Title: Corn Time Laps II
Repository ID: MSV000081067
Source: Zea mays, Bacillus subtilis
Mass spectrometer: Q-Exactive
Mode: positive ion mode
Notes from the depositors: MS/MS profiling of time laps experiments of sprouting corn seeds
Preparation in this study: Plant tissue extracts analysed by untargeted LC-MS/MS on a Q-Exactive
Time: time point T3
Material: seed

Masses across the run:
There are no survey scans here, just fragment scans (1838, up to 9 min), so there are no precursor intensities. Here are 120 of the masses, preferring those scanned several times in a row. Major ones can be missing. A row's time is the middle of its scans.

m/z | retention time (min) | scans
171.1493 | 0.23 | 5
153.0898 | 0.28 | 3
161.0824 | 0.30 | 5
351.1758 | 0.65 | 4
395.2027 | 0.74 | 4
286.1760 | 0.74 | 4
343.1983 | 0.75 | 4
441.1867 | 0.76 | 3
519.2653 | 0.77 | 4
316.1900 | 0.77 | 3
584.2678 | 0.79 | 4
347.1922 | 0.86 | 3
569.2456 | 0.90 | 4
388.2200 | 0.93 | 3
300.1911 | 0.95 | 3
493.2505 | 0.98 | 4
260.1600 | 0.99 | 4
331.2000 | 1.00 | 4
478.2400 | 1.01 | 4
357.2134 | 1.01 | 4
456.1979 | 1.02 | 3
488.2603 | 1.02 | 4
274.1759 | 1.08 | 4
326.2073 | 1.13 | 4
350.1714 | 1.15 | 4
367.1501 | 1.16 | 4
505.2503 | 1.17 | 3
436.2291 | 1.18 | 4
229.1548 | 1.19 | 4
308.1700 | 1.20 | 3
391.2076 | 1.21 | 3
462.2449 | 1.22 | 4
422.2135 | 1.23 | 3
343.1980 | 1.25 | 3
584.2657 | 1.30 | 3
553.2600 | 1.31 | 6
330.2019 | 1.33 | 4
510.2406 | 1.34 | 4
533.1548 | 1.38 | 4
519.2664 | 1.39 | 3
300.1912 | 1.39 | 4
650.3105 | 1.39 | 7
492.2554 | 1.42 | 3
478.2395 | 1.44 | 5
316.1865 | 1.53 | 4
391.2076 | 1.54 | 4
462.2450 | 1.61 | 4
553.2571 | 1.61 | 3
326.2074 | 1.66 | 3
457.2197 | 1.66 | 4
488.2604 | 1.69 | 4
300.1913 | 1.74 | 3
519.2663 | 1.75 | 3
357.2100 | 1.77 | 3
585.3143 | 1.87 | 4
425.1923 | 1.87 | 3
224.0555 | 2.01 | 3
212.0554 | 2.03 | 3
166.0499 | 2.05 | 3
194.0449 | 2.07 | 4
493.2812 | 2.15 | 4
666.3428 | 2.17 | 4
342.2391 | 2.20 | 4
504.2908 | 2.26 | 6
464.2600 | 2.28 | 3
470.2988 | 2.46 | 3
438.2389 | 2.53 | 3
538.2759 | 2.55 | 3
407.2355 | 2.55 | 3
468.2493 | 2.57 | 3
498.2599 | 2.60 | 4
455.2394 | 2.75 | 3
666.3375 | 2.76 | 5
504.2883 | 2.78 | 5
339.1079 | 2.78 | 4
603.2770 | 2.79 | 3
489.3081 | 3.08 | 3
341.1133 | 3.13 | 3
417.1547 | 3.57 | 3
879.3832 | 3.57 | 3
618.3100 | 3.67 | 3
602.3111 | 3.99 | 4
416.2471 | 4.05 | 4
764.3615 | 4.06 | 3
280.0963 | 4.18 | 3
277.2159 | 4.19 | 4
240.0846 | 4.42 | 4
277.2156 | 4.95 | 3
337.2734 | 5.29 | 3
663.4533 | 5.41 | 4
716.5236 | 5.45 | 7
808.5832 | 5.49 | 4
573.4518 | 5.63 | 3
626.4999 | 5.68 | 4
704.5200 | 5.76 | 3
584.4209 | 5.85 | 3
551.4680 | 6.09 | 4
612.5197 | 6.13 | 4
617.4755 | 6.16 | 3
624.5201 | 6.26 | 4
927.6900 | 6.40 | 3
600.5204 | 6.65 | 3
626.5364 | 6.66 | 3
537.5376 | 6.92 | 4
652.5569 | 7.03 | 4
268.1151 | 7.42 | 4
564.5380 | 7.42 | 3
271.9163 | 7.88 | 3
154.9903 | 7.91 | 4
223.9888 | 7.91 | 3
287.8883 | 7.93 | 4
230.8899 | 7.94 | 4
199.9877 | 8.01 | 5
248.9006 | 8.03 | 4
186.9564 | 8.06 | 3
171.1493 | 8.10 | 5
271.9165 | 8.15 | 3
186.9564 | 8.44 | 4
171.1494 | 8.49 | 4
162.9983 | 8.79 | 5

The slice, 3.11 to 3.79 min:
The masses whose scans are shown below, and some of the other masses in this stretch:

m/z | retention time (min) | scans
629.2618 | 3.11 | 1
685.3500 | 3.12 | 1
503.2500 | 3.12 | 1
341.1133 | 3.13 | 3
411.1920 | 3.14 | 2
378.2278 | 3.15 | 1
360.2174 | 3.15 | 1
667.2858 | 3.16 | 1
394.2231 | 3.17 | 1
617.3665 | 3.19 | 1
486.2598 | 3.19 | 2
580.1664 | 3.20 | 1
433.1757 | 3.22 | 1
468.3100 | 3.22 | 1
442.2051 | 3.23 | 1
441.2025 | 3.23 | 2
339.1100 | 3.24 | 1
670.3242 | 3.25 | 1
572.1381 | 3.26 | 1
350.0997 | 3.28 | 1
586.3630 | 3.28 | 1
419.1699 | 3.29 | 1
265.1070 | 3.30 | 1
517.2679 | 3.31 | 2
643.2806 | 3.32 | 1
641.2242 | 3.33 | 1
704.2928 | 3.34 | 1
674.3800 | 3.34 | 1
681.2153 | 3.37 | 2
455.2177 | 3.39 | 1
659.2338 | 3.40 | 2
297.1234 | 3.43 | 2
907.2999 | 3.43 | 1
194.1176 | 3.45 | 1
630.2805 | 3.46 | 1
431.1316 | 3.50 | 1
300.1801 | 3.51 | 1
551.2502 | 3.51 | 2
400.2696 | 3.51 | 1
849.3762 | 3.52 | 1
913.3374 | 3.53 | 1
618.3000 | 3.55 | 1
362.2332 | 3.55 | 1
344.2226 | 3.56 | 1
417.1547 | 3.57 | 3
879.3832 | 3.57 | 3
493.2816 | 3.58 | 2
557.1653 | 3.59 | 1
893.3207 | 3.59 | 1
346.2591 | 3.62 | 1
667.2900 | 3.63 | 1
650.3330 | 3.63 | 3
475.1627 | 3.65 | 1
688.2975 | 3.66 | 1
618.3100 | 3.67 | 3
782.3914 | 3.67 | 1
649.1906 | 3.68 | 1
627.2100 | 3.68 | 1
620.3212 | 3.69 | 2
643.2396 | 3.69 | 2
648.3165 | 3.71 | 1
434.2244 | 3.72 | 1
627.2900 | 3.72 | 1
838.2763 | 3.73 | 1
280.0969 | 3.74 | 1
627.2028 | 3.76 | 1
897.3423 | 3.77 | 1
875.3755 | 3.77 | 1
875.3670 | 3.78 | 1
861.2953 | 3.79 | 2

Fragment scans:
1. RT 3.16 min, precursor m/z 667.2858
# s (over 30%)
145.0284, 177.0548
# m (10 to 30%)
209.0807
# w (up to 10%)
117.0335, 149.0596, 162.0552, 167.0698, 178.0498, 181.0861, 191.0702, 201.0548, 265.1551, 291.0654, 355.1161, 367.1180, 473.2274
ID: Best ion formula, uncertain: C35H43N2O11+.
Fragment ions: 117.0335 = C8H5O+; 145.0284 = C9H5O2+; 149.0596 = C9H9O2+; 177.0548 = C10H9O3+; 178.0498 = C9H8NO3+; 201.0548 = C12H9O3+; 209.0807 = C11H13O4+; 265.1551 = C14H21N2O3+; 367.1180 = C21H19O6+; 473.2274 = C25H33N2O7+ (loss of C10H10O4)

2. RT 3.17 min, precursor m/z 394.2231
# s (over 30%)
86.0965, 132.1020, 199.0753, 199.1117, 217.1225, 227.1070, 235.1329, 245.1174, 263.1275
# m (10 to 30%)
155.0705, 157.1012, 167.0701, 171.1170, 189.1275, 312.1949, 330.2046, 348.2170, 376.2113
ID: Ion C21H32NO6+, likely [M+H]+ of C21H31NO6; structure open.
Fragment ions: 86.0965 = C5H12N+; 132.1020 = C6H14NO2+; 155.0705 = C8H11O3+; 157.1012 = C12H13+; 167.0701 = C9H11O3+; 171.1170 = C13H15+; 189.1275 = C13H17O+; 199.0753 = C13H11O2+; 199.1117 = C14H15O+ (loss of C7H17NO5); 217.1225 = C14H17O2+ (loss of C7H15NO4); 235.1329 = C14H19O3+ (loss of C7H13NO3); 245.1174 = C15H17O3+ (loss of C6H15NO3); 263.1275 = C15H19O4+ (loss of C6H13NO2); 312.1949 = C20H26NO2+; 348.2170 = C20H30NO4+ (loss of CH2O2); 376.2113 = C21H30NO5+ (loss of H2O)

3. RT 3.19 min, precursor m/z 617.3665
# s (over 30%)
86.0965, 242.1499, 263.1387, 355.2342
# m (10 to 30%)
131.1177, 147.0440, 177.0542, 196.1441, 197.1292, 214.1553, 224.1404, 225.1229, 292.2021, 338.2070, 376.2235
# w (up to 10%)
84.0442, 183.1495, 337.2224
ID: Ion C31H49N6O7+, likely [M+H]+ of C31H48N6O7; structure open. Class: Polypeptides.
Fragment ions: 86.0965 = C5H12N+; 131.1177 = C6H15N2O+; 147.0440 = C9H7O2+; 177.0542 = C10H9O3+; 183.1495 = C10H19N2O+; 196.1441 = C10H18N3O+; 197.1292 = C10H17N2O2+; 214.1553 = C10H20N3O2+; 224.1404 = C11H18N3O2+; 225.1229 = C11H17N2O3+; 242.1499 = C11H20N3O3+; 263.1387 = C14H19N2O3+; 292.2021 = C16H26N3O2+; 338.2070 = C17H28N3O4+; 355.2342 = C17H31N4O4+; 376.2235 = C20H30N3O4+

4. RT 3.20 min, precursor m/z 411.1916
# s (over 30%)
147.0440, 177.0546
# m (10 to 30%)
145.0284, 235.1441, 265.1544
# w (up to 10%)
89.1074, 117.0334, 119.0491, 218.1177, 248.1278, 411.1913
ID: Likely COc1cc(C=CC(=O)NCCCCNC(=O)C=Cc2ccc(O)cc2)ccc1O (C23H26N2O5, [M+H]+). Class: Cinnamic acids and derivatives.
Chance of each structure for C23H26N2O5 [M+H]+: COc1cc(C=CC(=O)NCCCCNC(=O)C=Cc2ccc(O)cc2)ccc1O (73%); Coumaroyl feruloylputrescine, COc1cc(C=CC(=O)N(CCCCN)C(=O)C=Cc2ccc(O)cc2)ccc1O (4%); not listed (23%)
Fragment ions: 145.0284 = C9H5O2+; 147.0440 = C9H7O2+ coumaroyl acylium; 177.0546 = C10H9O3+ feruloyl acylium; 218.1177 = C13H16NO2+ from *CCCCNC(=O)C=Cc1ccc(O)cc1; 235.1441 = C13H19N2O2+ from *NCCCCNC(=O)C=Cc1ccc(O)cc1; 265.1544 = C14H21N2O3+ (loss of C9H6O2); 411.1913 = C23H27N2O5+ precursor

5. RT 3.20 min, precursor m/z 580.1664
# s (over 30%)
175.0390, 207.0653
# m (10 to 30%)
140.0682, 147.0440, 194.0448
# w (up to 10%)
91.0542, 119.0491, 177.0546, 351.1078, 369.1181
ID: Ion C26H30NO14+, likely [M+H]+ of C26H29NO14; structure open. Class: Cinnamic acids and derivatives.
Fragment ions: 119.0491 = C8H7O+; 147.0440 = C9H7O2+; 175.0390 = C10H7O3+; 177.0546 = C10H9O3+; 194.0448 = C9H8NO4+; 207.0653 = C11H11O4+; 351.1078 = C17H19O8+

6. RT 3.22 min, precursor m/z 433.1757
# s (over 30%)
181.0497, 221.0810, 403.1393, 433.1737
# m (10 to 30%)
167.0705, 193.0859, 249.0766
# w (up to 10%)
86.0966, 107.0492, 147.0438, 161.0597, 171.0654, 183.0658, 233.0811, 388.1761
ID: Appears at about the same time as scan 4, and together they fit one molecule, C23H26N2O5, as [M+H]+ there and [M+Na]+ here. [M+Na]+ of C23H26N2O5; best candidate, uncertain: COc1cc(C=CC(=O)NCCCCNC(=O)C=Cc2ccc(O)cc2)ccc1O. Another ion of the same compound would help confirm this.
Fragment ions: 86.0966 = C5H12N+; 107.0492 = C7H7O+; 161.0597 = C10H9O2+; 167.0705 = C9H11O3+; 171.0654 = C8H11O4+; 181.0497 = C9H9O4+; 183.0658 = C9H11O4+; 193.0859 = C11H13O3+; 221.0810 = C12H13O4+; 249.0766 = C13H13O5+ (loss of C10H13N2Na); 403.1393 = C22H22NNaO5+•; 433.1737 = C23H26N2NaO5+ precursor

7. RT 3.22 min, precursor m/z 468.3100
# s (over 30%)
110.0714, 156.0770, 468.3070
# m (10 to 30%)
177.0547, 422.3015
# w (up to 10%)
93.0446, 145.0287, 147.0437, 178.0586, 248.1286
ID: Ion C24H42N3O6+, likely [M+H]+ of C24H41N3O6; structure open. Class: Carboxylic acids and derivatives.
Fragment ions: 110.0714 = C5H8N3+; 156.0770 = C6H10N3O2+; 177.0547 = C10H9O3+; 422.3015 = C23H40N3O4+ (loss of CH2O2); 468.3070 = C24H42N3O6+ precursor

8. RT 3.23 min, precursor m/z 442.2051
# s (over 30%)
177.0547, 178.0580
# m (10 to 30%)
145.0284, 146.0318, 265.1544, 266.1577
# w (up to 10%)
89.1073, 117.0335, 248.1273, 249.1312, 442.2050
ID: [M+H]+ of C24H28N2O6; best candidate, uncertain: Diferuloyl putrescine, COc1cc(C=CC(=O)NCCCCNC(=O)C=Cc2ccc(O)c(OC)c2)ccc1O. Class: Cinnamic acids and derivatives. The selected precursor is its M+1 isotope peak.

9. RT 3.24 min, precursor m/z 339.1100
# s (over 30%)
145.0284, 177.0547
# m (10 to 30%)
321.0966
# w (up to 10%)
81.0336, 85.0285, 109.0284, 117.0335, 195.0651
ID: Tentatively HY-N2723, COc1cc(C=CC(=O)OCC2OC(O)C(O)C(O)C2O)ccc1O or a related isomer (C16H20O9, [M+H-H2O]+). Class: Cinnamic acids and derivatives.
Chance of each structure for C16H20O9 [M+H-H2O]+: HY-N2723, COc1cc(C=CC(=O)OCC2OC(O)C(O)C(O)C2O)ccc1O (19%); Feruloyl Hexoside, COc1cc(C=CC(=O)OC2OC(CO)C(O)C(O)C2O)ccc1O (14%); not listed (67%)
Fragment ions: 81.0336 = C5H5O+; 109.0284 = C6H5O2+; 117.0335 = C8H5O+; 145.0284 = C9H5O2+ (loss of C7H14O6); 177.0547 = C10H9O3+ (loss of C6H10O5); 321.0966 = C16H17O7+ (loss of H2O)

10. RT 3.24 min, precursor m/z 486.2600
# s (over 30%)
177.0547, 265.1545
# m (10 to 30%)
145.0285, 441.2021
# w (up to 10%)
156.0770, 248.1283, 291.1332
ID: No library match. Ranked ion formulas (unconfirmed): C26H36N3O6+ 0.14. Mass differences fit C2H7N to 441.2021.

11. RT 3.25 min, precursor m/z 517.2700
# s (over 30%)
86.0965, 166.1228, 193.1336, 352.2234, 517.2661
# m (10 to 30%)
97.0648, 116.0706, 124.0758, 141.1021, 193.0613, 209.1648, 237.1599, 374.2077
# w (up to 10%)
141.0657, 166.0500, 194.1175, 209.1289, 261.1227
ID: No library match. Ranked ion formulas (unconfirmed): C31H37N2O5+ 0.11. Low-mass fragments fit 141.0657 C6H9N2O2+, 116.0706 C5H10NO2+, 86.0965 C5H12N+. Often a marker: 86.0965 (leucine or isoleucine immonium); isomers are possible.

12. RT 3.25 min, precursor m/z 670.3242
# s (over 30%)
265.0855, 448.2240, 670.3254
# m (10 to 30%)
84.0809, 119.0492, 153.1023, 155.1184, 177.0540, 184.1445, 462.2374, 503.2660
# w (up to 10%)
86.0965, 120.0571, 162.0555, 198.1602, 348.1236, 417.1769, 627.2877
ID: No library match. No formula scored well. Low-mass fragments fit 155.1184 C8H15N2O+, 86.0965 C5H12N+, 84.0809 C5H10N+. Often a marker: 84.0809 (lysine or pipecolate immonium); isomers are possible.

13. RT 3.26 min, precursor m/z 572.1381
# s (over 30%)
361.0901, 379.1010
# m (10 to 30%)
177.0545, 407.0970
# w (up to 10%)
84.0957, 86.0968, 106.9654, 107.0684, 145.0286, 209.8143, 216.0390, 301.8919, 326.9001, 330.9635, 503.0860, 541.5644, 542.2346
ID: Ion C25H27NNaO13+, likely [M+Na]+ of C25H27NO13; structure open. Class: Cinnamic acids and derivatives. Another ion of the same compound would help confirm this.
Fragment ions: 145.0286 = C9H5O2+; 177.0545 = C10H9O3+

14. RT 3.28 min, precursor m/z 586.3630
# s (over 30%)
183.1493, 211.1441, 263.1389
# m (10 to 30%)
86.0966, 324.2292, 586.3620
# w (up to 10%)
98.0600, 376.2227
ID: Tentatively CC(C)CC(N)C(=O)N1CCCC1C(=O)NC(CC(C)C)C(=O)N1CCCC1C(=O)NC(Cc1ccccc1)C(=O)O or a related isomer (C31H47N5O6, [M+H]+).
Chance of each structure for C31H47N5O6 [M+H]+: CC(C)CC(N)C(=O)N1CCCC1C(=O)NC(CC(C)C)C(=O)N1CCCC1C(=O)NC(Cc1ccccc1)C(=O)O (34%); not listed (66%)
Fragment ions: 86.0966 = C5H12N+; 183.1493 = C10H19N2O+; 211.1441 = C11H19N2O2+; 263.1389 = C14H19N2O3+; 324.2292 = C17H30N3O3+; 376.2227 = C20H30N3O4+; 586.3620 = C31H48N5O6+ precursor

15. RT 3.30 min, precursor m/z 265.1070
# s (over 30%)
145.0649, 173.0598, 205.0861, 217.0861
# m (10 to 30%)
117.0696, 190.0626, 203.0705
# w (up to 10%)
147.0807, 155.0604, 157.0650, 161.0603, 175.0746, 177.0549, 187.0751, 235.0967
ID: The ion is C14H17O5+.
Fragment ions: 117.0696 = C9H9+ (loss of C5H8O5); 145.0649 = C10H9O+ (loss of C4H8O4); 157.0650 = C11H9O+ (loss of C3H8O4); 173.0598 = C11H9O2+ (loss of C3H8O3); 177.0549 = C10H9O3+ (loss of C4H8O2); 190.0626 = C11H10O3+•; 203.0705 = C12H11O3+ (loss of C2H6O2); 205.0861 = C12H13O3+ (loss of C2H4O2); 217.0861 = C13H13O3+ (loss of CH4O2); 235.0967 = C13H15O4+ (loss of CH2O)

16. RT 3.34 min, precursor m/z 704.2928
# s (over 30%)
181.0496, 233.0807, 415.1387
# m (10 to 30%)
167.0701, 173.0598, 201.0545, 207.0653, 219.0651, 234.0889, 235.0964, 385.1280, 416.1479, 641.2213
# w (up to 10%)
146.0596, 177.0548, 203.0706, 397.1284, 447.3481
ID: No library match. Ranked ion formulas (unconfirmed): C35H46NO14+ 0.09.

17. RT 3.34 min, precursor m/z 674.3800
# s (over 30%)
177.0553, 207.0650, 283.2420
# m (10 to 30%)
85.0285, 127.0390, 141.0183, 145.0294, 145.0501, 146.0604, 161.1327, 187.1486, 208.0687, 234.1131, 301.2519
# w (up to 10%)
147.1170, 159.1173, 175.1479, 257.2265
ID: Best ion formula, uncertain: C33H56NO13+. Class: Steroids and steroid derivatives.
Fragment ions: 85.0285 = C4H5O2+; 127.0390 = C6H7O3+; 141.0183 = C6H5O4+; 145.0294 = C9H5O2+; 145.0501 = C6H9O4+; 147.1170 = C11H15+; 159.1173 = C12H15+; 161.1327 = C12H17+; 175.1479 = C13H19+; 177.0553 = C10H9O3+; 187.1486 = C14H19+; 207.0650 = C11H11O4+; 234.1131 = C13H16NO3+; 257.2265 = C19H29+; 283.2420 = C21H31+; 301.2519 = C21H33O+

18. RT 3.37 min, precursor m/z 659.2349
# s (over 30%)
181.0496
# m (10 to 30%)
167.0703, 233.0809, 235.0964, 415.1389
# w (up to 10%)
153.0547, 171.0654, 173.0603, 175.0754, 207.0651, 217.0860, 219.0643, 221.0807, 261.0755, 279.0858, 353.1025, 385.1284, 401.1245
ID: Ion C33H39O14+, likely [M+H]+ of C33H38O14; structure open. Class: Furanoid lignans.
Fragment ions: 167.0703 = C9H11O3+; 181.0496 = C9H9O4+; 217.0860 = C13H13O3+; 221.0807 = C12H13O4+; 233.0809 = C13H13O4+; 235.0964 = C13H15O4+; 261.0755 = C14H13O5+; 279.0858 = C14H15O6+; 353.1025 = C20H17O6+; 385.1284 = C21H21O7+; 415.1389 = C22H23O8+

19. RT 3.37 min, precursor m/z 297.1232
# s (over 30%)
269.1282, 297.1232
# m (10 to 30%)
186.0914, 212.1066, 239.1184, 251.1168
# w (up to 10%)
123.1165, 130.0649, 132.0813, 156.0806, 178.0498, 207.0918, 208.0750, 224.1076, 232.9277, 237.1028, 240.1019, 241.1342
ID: Ion C17H17N2O3+, likely [M+H]+ of C17H16N2O3; structure open.
Fragment ions: 130.0649 = C9H8N+ (loss of C8H9NO3); 186.0914 = C12H12NO+ (loss of C5H5NO2); 212.1066 = C14H14NO+ (loss of C3H3NO2); 224.1076 = C15H14NO+ (loss of C2H3NO2); 237.1028 = C15H13N2O+ (loss of C2H4O2); 239.1184 = C15H15N2O+ (loss of C2H2O2); 240.1019 = C15H14NO2+ (loss of C2H3NO); 241.1342 = C15H17N2O+ (loss of C2O2); 251.1168 = C16H15N2O+ (loss of CH2O2); 269.1282 = C16H17N2O2+ (loss of CO); 297.1232 = C17H17N2O3+ precursor

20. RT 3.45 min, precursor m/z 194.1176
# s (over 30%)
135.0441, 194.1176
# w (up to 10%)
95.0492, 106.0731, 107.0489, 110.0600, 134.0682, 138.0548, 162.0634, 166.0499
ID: Tentatively 2-phenyl-2-(propylamino)acetic acid, CCCNC(C(=O)O)c1ccccc1 or a related isomer (C11H15NO2, [M+H]+).
Chance of each structure for C11H15NO2 [M+H]+: 2-phenyl-2-(propylamino)acetic acid, CCCNC(C(=O)O)c1ccccc1 (39%); not listed (61%)
Fragment ions: 95.0492 = C6H7O+ (loss of C5H9NO); 107.0489 = C7H7O+ (loss of C4H9NO); 110.0600 = C6H8NO+ (loss of C5H8O); 135.0441 = C8H7O2+ (loss of C3H9N); 138.0548 = C7H8NO2+ (loss of C4H8); 194.1176 = C11H16NO2+ precursor

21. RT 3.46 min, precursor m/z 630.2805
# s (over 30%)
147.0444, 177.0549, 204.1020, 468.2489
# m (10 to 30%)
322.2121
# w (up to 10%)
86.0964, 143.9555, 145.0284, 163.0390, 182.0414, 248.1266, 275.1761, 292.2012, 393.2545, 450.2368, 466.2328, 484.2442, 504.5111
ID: Tentatively COc1cc(C=CC(=O)NCCCCN(CCCNC(=O)C=Cc2ccc(O)cc2)C(=O)C=Cc2ccc(O)c(O)c2)ccc1O or a related isomer (C35H39N3O8, [M+H]+). Class: Cinnamic acids and derivatives.
Chance of each structure for C35H39N3O8 [M+H]+: COc1cc(C=CC(=O)NCCCCN(CCCNC(=O)C=Cc2ccc(O)cc2)C(=O)C=Cc2ccc(O)c(O)c2)ccc1O (35%); COc1cc(C=CC(=O)NCCCN(CCCCNC(=O)C=Cc2ccc(O)cc2)C(=O)C=Cc2ccc(O)c(O)c2)ccc1O (18%); COc1cc(C=CC(=O)N(CCCCN(CCCN)C(=O)C=Cc2ccc(O)cc2)C(=O)C=Cc2ccc(O)c(O)c2)ccc1O (3%); not listed (44%)
Fragment ions: 86.0964 = C5H12N+; 145.0284 = C9H5O2+; 147.0444 = C9H7O2+; 163.0390 = C9H7O3+; 177.0549 = C10H9O3+; 182.0414 = C3H8N3O6+; 204.1020 = C12H14NO2+; 248.1266 = C14H18NO3+; 275.1761 = C16H23N2O2+; 292.2012 = C16H26N3O2+; 322.2121 = C17H28N3O3+; 393.2545 = C25H33N2O2+; 450.2368 = C26H32N3O4+ (loss of C9H8O4); 466.2328 = C26H32N3O5+ (loss of C9H8O3); 468.2489 = C26H34N3O5+ (loss of C9H6O3); 484.2442 = C26H34N3O6+ (loss of C9H6O2)

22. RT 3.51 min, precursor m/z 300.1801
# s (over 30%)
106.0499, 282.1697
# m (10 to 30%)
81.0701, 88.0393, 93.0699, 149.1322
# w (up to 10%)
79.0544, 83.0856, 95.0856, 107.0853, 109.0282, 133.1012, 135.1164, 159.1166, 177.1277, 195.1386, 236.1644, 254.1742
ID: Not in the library, but it fragments like FA 11:1 amide of serine offset by +27.9949 = +CO. (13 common, 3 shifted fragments) Likely C15H25NO5, observed as [M+H]+. Treat the relationship as a lead only.
Fragment ions: 79.0544 = C6H7+; 81.0701 = C6H9+; 83.0856 = C6H11+; 88.0393 = C3H6NO2+; 93.0699 = C7H9+; 95.0856 = C7H11+; 106.0499 = C3H8NO3+ (loss of C12H18O2); 107.0853 = C8H11+ (loss of C7H15NO5); 149.1322 = C11H17+ (loss of C4H9NO5); 177.1277 = C12H17O+ (loss of C3H9NO4); 195.1386 = C12H19O2+ (loss of C3H7NO3); 236.1644 = C14H22NO2+ (loss of CH2O2 + H2O); 254.1742 = C14H24NO3+ (loss of CH2O2); 282.1697 = C15H24NO4+ (loss of H2O)

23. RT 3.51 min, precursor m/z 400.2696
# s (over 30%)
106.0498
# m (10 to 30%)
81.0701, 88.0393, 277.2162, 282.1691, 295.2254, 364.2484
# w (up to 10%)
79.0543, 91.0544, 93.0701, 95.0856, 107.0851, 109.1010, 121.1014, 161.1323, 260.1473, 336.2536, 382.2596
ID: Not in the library, but it fragments like FA 18:2 amide of serine offset by +31.9898 = +O2. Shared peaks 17, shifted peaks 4. Likely C21H37NO6, observed as [M+H]+. The scaffold is a hypothesis.
Fragment ions: 79.0543 = C6H7+; 81.0701 = C6H9+; 88.0393 = C3H6NO2+; 91.0544 = C7H7+; 93.0701 = C7H9+; 95.0856 = C7H11+; 106.0498 = C3H8NO3+; 107.0851 = C8H11+; 109.1010 = C8H13+; 121.1014 = C9H13+; 161.1323 = C12H17+; 277.2162 = C18H29O2+ (loss of C3H9NO4); 295.2254 = C18H31O3+ (loss of C3H7NO3); 336.2536 = C20H34NO3+ (loss of CH2O2 + H2O); 382.2596 = C21H36NO5+ (loss of H2O)

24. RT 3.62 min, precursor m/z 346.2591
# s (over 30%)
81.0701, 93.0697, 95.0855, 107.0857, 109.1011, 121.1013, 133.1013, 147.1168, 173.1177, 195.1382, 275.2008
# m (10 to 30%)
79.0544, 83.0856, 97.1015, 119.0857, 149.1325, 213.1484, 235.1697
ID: Ion C18H36NO5+, likely [M+NH4]+ of C18H32O5; structure open. Class: Fatty Acyls.
Fragment ions: 79.0544 = C6H7+; 81.0701 = C6H9+; 83.0856 = C6H11+; 93.0697 = C7H9+; 95.0855 = C7H11+; 97.1015 = C7H13+; 107.0857 = C8H11+; 109.1011 = C8H13+; 119.0857 = C9H11+; 121.1013 = C9H13+; 133.1013 = C10H13+; 147.1168 = C11H15+; 149.1325 = C11H17+; 173.1177 = C9H17O3+ (loss of C9H19NO2); 213.1484 = C12H21O3+ (loss of C6H15NO2); 235.1697 = C15H23O2+; 275.2008 = C18H27O2+

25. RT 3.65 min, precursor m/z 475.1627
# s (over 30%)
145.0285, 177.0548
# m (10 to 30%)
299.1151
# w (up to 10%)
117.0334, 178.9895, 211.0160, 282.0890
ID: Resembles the [M+H]+ spectrum of Diferuloyl putrescine (COc1cc(C=CC(=O)NCCCCNC(=O)C=Cc2ccc(O)c(OC)c2)ccc1O, m/z 441.2020); the precursor differs by +Cl -H. 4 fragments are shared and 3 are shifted. Ion C24H28ClN2O6+, neutral C24H27ClN2O6. Reads as a chlorinated form. The formula is firmer than the structure.
Fragment ions: 117.0334 = C8H5O+; 145.0285 = C9H5O2+; 177.0548 = C10H9O3+; 178.9895 = C9H4ClO2+; 211.0160 = C10H8ClO3+; 282.0890 = C14H17ClNO3+ (loss of C10H11NO3); 299.1151 = C14H20ClN2O3+ (loss of C10H8O3)

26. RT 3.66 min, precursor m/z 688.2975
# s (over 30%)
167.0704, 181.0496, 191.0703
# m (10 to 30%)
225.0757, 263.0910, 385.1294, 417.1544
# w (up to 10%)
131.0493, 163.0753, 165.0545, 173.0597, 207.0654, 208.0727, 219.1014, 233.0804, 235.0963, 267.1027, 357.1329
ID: Ion C35H46NO13+, likely [M+NH4]+ of C35H42O13; structure open. Class: Furanoid lignans.
Fragment ions: 131.0493 = C9H7O+; 163.0753 = C10H11O2+; 165.0545 = C9H9O3+; 167.0704 = C9H11O3+; 173.0597 = C11H9O2+; 181.0496 = C9H9O4+; 191.0703 = C11H11O3+; 207.0654 = C11H11O4+; 219.1014 = C13H15O3+; 225.0757 = C11H13O5+; 233.0804 = C13H13O4+; 235.0963 = C13H15O4+; 263.0910 = C14H15O5+; 267.1027 = C17H15O3+; 357.1329 = C20H21O6+; 385.1294 = C21H21O7+; 417.1544 = C22H25O8+

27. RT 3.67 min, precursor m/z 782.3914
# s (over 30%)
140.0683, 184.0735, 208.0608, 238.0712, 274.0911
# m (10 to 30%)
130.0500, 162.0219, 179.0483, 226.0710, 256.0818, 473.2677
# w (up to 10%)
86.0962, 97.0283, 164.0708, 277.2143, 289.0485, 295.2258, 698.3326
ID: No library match. No formula scored well. Low-mass fragments fit 130.0500 C5H8NO3+, 86.0962 C5H12N+.

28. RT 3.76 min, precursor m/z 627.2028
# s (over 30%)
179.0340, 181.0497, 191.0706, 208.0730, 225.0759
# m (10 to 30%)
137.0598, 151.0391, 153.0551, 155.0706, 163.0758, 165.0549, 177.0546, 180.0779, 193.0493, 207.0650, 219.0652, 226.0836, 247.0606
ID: Best ion formula, uncertain: C32H35O13+. A better scan would help confirm this.
Fragment ions: 137.0598 = C8H9O2+; 151.0391 = C8H7O3+; 153.0551 = C8H9O3+; 155.0706 = C8H11O3+; 163.0758 = C10H11O2+; 165.0549 = C9H9O3+; 177.0546 = C10H9O3+; 179.0340 = C9H7O4+; 180.0779 = C10H12O3+•; 181.0497 = C9H9O4+; 191.0706 = C11H11O3+; 193.0493 = C10H9O4+; 207.0650 = C11H11O4+; 208.0730 = C11H12O4+•; 219.0652 = C12H11O4+; 225.0759 = C11H13O5+; 226.0836 = C11H14O5+•; 247.0606 = C13H11O5+

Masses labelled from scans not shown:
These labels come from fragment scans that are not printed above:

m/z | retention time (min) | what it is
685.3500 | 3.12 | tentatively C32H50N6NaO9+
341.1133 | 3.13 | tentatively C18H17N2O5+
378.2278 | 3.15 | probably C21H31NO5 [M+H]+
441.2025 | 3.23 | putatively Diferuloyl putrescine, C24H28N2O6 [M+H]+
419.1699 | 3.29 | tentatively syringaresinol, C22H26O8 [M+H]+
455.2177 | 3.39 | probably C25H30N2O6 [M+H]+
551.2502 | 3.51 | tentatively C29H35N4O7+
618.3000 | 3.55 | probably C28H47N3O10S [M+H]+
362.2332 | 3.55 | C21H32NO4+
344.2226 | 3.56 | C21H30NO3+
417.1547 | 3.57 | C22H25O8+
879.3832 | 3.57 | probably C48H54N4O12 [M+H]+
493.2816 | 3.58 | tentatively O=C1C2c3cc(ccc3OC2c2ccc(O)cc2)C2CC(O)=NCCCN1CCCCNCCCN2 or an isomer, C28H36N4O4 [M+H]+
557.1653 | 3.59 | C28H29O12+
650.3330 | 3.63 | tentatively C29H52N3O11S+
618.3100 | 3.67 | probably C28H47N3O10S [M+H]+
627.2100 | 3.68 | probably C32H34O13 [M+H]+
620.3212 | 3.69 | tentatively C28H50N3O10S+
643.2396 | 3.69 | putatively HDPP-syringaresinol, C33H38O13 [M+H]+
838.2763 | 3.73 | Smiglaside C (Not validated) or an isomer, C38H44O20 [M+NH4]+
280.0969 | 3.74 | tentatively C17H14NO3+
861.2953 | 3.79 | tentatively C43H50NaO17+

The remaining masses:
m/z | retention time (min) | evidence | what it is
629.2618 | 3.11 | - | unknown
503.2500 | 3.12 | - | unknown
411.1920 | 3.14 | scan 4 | likely COc1cc(C=CC(=O)NCCCCNC(=O)C=Cc2ccc(O)cc2)ccc1O, C23H26N2O5 [M+H]+
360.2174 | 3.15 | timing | probably [M+H-H2O]+ of the molecule that gives 378.2278 (C21H31NO5)
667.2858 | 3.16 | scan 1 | tentatively C35H43N2O11+
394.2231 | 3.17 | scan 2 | probably C21H31NO6 [M+H]+
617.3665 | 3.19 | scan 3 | probably C31H48N6O7 [M+H]+
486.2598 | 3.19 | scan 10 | unknown
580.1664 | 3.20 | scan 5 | probably C26H29NO14 [M+H]+
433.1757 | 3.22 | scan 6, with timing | probably [M+Na]+ of the molecule that gives 411.1920 (C23H26N2O5)
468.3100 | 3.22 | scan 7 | probably C24H41N3O6 [M+H]+
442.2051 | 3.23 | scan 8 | perhaps an isotope peak of C24H29N2O6+
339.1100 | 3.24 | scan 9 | tentatively HY-N2723 or an isomer, C16H20O9 [M+H-H2O]+
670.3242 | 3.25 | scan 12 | unknown
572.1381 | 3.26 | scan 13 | probably C25H27NO13 [M+Na]+
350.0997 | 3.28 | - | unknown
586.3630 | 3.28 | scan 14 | tentatively CC(C)CC(N)C(=O)N1CCCC1C(=O)NC(CC(C)C)C(=O)N1CCCC1C(=O)NC(Cc1ccccc1)C(=O)O or an isomer, C31H47N5O6 [M+H]+
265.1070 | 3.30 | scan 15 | C14H17O5+
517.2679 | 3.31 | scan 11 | unknown
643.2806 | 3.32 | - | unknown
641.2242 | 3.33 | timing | probably [M+H-H2O]+ of the molecule that gives 659.2338 (C33H38O14)
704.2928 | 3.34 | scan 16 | unknown
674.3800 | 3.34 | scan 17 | tentatively C33H56NO13+
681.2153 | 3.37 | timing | probably [M+Na]+ of the molecule that gives 659.2338 (C33H38O14)
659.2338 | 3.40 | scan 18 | probably C33H38O14 [M+H]+
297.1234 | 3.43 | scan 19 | probably C17H16N2O3 [M+H]+
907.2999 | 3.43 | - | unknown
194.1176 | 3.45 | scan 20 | tentatively 2-phenyl-2-(propylamino)acetic acid or an isomer, C11H15NO2 [M+H]+
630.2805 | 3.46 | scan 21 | tentatively COc1cc(C=CC(=O)NCCCCN(CCCNC(=O)C=Cc2ccc(O)cc2)C(=O)C=Cc2ccc(O)c(O)c2)ccc1O or an isomer, C35H39N3O8 [M+H]+
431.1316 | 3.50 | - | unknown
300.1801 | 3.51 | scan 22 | probably C15H25NO5 [M+H]+
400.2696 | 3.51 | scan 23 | probably C21H37NO6 [M+H]+
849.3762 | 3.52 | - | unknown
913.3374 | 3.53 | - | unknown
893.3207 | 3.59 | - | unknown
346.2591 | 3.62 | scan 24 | probably C18H32O5 [M+NH4]+
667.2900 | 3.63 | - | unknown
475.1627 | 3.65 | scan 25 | probably C24H27ClN2O6 [M+H]+
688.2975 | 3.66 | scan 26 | probably C35H42O13 [M+NH4]+
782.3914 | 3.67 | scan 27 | unknown
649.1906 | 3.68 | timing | probably [M+Na]+ of the molecule that gives 627.2100 (C32H34O13)
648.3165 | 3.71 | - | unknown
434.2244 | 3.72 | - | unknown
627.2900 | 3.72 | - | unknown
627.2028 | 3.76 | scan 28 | tentatively C32H35O13+
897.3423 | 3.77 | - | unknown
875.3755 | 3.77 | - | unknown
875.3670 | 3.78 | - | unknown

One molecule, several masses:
- At 3.14 min, 2 masses probably come from one molecule, likely COc1cc(C=CC(=O)NCCCCNC(=O)C=Cc2ccc(O)cc2)ccc1O (C23H26N2O5): 411.1920 [M+H]+ and 433.1757 [M+Na]+.
- At 3.15 min, 2 masses probably come from one molecule, C21H31NO5: 378.2278 [M+H]+ and 360.2174 [M+H-H2O]+.
- At 3.40 min, 3 masses probably come from one molecule, C33H38O14: 659.2338 [M+H]+, 681.2153 [M+Na]+ and 641.2242 [M+H-H2O]+.
- At 3.68 min, 2 masses probably come from one molecule, C32H34O13: 627.2100 [M+H]+ and 649.1906 [M+Na]+.